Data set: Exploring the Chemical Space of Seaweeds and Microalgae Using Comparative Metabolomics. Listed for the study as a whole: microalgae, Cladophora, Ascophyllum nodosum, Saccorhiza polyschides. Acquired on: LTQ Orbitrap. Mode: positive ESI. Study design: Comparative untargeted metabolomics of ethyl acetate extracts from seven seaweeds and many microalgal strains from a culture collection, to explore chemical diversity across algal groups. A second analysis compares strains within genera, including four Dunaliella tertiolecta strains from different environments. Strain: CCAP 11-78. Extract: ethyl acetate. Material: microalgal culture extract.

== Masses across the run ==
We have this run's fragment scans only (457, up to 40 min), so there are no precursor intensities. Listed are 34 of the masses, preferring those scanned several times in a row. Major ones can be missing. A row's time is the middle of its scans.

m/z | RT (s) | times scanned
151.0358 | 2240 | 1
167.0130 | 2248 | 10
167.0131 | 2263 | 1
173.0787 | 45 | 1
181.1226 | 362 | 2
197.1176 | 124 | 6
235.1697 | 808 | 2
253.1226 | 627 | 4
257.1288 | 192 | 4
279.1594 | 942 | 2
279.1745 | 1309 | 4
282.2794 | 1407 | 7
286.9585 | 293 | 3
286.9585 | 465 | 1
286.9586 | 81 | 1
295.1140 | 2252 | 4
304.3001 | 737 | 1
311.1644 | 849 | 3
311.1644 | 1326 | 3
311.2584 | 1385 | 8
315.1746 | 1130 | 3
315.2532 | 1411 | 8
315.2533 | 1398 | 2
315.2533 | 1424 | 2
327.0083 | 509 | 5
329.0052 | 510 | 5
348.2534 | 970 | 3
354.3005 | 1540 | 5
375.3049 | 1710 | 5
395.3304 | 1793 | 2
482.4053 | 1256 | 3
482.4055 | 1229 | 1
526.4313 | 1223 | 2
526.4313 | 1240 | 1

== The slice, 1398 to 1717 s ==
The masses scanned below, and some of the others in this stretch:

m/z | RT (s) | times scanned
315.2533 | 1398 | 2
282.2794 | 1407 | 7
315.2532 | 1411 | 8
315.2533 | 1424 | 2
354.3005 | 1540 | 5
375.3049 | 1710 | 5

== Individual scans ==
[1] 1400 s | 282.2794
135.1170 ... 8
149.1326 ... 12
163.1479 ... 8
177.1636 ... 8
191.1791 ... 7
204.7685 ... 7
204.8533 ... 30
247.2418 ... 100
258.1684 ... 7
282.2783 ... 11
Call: The ion is C18H36NO+. (p = 0.95).
Peaks:
  135.1170: C10H15+
  149.1326: C11H17+
  247.2418: C18H31+ (H2O + NH3 lost)
  282.2783: C18H36NO+ (precursor)

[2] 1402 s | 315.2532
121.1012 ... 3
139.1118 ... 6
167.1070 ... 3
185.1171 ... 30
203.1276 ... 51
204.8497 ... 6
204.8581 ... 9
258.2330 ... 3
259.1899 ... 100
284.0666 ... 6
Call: C18H34O4, [M+H]+: Dibutyl sebacate or an isomer (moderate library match). CCCCOC(=O)CCCCCCCCC(=O)OCCCC.
Peaks:
  121.1012: C9H13+
  139.1118: C9H15O+
  167.1070: C10H15O2+
  185.1171: C10H17O3+
  203.1276: C10H19O4+
  259.1899: C14H27O4+ (C4H8 lost)

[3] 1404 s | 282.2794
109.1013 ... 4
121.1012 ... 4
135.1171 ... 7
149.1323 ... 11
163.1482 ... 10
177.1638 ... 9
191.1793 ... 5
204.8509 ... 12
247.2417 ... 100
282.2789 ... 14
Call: The ion is C18H36NO+. (p = 1.00).
Peaks:
  109.1013: C8H13+
  121.1012: C9H13+
  135.1171: C10H15+
  149.1323: C11H17+
  247.2417: C18H31+ (H2O + NH3 lost)
  282.2789: C18H36NO+ (precursor)

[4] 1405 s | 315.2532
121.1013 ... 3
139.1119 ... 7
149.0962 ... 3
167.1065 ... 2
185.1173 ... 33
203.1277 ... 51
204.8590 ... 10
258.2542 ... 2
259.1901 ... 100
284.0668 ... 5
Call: C18H34O4, [M+H]+: Dibutyl sebacate or an isomer (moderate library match). CCCCOC(=O)CCCCCCCCC(=O)OCCCC.
Peaks:
  121.1013: C9H13+
  139.1119: C9H15O+
  149.0962: C10H13O+
  167.1065: C10H15O2+
  185.1173: C10H17O3+
  203.1277: C10H19O4+
  259.1901: C14H27O4+ (C4H8 lost)

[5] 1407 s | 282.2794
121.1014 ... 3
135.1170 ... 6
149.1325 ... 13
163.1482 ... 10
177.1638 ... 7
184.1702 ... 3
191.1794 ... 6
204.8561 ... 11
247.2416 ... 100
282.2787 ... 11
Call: The ion is C18H36NO+. (p = 1.00).
Peaks:
  135.1170: C10H15+
  149.1325: C11H17+
  247.2416: C18H31+ (H2O + NH3 lost)
  282.2787: C18H36NO+ (precursor)

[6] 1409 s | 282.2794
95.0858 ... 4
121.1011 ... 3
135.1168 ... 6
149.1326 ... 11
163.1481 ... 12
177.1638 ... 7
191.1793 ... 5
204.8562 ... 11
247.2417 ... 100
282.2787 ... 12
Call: The ion is C18H36NO+. (p = 1.00).
Peaks:
  135.1168: C10H15+
  149.1326: C11H17+
  247.2417: C18H31+ (H2O + NH3 lost)
  282.2787: C18H36NO+ (precursor)

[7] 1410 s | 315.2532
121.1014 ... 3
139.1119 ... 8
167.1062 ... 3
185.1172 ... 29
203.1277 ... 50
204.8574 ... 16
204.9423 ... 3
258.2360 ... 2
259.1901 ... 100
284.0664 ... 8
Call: Formula C18H34O4, ion [M+H]+. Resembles Dibutyl sebacate (CCCCOC(=O)CCCCCCCCC(=O)OCCCC) but not peak for peak; possibly an isomer.
Peaks:
  121.1014: C9H13+
  139.1119: C9H15O+
  167.1062: C10H15O2+
  185.1172: C10H17O3+
  203.1277: C10H19O4+
  259.1901: C14H27O4+ (C4H8 lost)

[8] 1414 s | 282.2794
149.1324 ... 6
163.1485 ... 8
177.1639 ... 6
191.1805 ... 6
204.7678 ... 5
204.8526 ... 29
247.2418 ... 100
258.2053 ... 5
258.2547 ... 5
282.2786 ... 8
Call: The ion is C18H36NO+. (p = 0.94).
Peaks:
  149.1324: C11H17+
  247.2418: C18H31+ (H2O + NH3 lost)
  282.2786: C18H36NO+ (precursor)

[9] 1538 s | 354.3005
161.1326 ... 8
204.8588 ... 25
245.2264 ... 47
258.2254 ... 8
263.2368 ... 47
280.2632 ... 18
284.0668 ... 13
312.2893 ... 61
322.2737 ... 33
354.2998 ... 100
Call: Ion C21H40NO3+, likely [M+H]+ of C21H39NO3; structure open. (p = 0.91).
Peaks:
  161.1326: C12H17+
  245.2264: C18H29+
  263.2368: C18H31O+ (C3H9NO2 lost)
  280.2632: C18H34NO+ (C3H6O2 lost)
  312.2893: C19H38NO2+ (C2H2O lost)
  322.2737: C20H36NO2+ (CH4O lost)
  354.2998: C21H40NO3+ (precursor)

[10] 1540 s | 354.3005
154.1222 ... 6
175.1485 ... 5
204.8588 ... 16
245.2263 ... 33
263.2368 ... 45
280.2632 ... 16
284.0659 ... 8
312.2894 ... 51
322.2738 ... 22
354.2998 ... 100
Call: Ion C21H40NO3+, likely [M+H]+ of C21H39NO3; structure open. (p = 0.92).
Peaks:
  154.1222: C9H16NO+
  175.1485: C13H19+
  245.2263: C18H29+
  263.2368: C18H31O+ (C3H9NO2 lost)
  280.2632: C18H34NO+ (C3H6O2 lost)
  312.2894: C19H38NO2+ (C2H2O lost)
  322.2738: C20H36NO2+ (CH4O lost)
  354.2998: C21H40NO3+ (precursor)

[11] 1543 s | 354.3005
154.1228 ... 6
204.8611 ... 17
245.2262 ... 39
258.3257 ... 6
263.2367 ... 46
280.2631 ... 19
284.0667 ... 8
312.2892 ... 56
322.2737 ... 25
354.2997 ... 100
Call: Ion C21H40NO3+, likely [M+H]+ of C21H39NO3; structure open. (p = 0.93).
Peaks:
  154.1228: C9H16NO+
  245.2262: C18H29+
  263.2367: C18H31O+ (C3H9NO2 lost)
  280.2631: C18H34NO+ (C3H6O2 lost)
  312.2892: C19H38NO2+ (C2H2O lost)
  322.2737: C20H36NO2+ (CH4O lost)
  354.2997: C21H40NO3+ (precursor)

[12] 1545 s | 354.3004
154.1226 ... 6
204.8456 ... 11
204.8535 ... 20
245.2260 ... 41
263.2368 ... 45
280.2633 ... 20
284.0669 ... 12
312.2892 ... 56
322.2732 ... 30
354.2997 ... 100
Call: Ion C21H40NO3+, likely [M+H]+ of C21H39NO3; structure open. (p = 0.92). Likely class: Fatty Acyls.
Peaks:
  154.1226: C9H16NO+
  245.2260: C18H29+
  263.2368: C18H31O+ (C3H9NO2 lost)
  280.2633: C18H34NO+ (C3H6O2 lost)
  312.2892: C19H38NO2+ (C2H2O lost)
  322.2732: C20H36NO2+ (CH4O lost)
  354.2997: C21H40NO3+ (precursor)

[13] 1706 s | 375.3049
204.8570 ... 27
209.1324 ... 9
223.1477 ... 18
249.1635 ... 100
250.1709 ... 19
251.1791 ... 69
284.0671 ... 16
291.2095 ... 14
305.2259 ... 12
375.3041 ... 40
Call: The ion is C28H39+. (p = 0.98).
Peaks:
  209.1324: C16H17+
  223.1477: C17H19+
  249.1635: C19H21+
  250.1709: C19H22+•
  251.1791: C19H23+
  305.2259: C23H29+ (C5H10 lost)
  375.3041: C28H39+ (precursor)

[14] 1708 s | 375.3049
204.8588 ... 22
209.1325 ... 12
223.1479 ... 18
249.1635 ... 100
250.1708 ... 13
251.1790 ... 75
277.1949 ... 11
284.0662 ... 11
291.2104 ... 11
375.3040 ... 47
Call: The ion is C28H39+. (p = 0.98).
Peaks:
  209.1325: C16H17+
  223.1479: C17H19+
  249.1635: C19H21+
  250.1708: C19H22+•
  251.1790: C19H23+
  277.1949: C21H25+ (C7H14 lost)
  291.2104: C22H27+ (C6H12 lost)

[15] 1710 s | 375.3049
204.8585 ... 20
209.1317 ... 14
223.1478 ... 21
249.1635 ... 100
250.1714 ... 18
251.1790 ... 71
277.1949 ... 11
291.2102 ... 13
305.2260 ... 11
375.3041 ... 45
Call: The ion is C28H39+. (p = 0.98).
Peaks:
  209.1317: C16H17+
  223.1478: C17H19+
  249.1635: C19H21+
  250.1714: C19H22+•
  251.1790: C19H23+
  277.1949: C21H25+ (C7H14 lost)
  291.2102: C22H27+ (C6H12 lost)
  305.2260: C23H29+ (C5H10 lost)
  375.3041: C28H39+ (precursor)

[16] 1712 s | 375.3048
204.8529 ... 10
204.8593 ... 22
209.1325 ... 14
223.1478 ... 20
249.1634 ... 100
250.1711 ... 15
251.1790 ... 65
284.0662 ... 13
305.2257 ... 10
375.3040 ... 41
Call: The ion is C28H39+. (p = 0.98).
Peaks:
  209.1325: C16H17+
  223.1478: C17H19+
  249.1634: C19H21+
  250.1711: C19H22+•
  251.1790: C19H23+
  305.2257: C23H29+ (C5H10 lost)
  375.3040: C28H39+ (precursor)

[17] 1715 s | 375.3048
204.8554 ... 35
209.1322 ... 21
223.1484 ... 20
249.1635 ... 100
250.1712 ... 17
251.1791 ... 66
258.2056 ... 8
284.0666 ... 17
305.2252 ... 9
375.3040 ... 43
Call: The ion is C28H39+. (p = 0.98).
Peaks:
  209.1322: C16H17+
  223.1484: C17H19+
  249.1635: C19H21+
  250.1712: C19H22+•
  251.1791: C19H23+
  375.3040: C28H39+ (precursor)

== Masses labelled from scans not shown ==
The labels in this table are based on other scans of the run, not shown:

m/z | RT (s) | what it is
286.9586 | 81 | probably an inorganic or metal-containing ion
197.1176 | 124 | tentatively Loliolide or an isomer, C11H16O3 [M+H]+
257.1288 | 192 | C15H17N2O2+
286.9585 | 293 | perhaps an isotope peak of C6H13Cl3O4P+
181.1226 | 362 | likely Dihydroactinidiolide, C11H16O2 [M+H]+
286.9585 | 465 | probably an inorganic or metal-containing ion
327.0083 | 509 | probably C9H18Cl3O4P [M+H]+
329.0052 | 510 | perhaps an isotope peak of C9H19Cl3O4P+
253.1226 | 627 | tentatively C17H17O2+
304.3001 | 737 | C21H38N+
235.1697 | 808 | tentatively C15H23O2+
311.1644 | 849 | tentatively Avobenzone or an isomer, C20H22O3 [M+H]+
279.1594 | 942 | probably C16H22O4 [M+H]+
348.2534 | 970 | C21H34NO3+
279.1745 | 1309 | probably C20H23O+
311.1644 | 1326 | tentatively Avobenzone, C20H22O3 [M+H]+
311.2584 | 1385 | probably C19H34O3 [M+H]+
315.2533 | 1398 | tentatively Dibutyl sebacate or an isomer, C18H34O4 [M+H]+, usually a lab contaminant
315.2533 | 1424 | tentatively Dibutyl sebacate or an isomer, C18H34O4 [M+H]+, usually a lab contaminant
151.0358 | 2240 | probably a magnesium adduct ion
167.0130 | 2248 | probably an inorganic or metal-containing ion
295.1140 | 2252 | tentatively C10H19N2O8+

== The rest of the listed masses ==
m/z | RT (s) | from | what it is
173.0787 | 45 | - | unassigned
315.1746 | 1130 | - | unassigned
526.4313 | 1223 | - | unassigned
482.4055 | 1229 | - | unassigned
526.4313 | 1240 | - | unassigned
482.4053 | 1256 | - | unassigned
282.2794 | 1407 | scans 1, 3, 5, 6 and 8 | C18H36NO+
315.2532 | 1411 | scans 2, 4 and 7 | tentatively Dibutyl sebacate or an isomer, C18H34O4 [M+H]+, usually a lab contaminant
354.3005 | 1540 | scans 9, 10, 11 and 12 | probably C21H39NO3 [M+H]+
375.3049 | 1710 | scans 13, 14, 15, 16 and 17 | C28H39+
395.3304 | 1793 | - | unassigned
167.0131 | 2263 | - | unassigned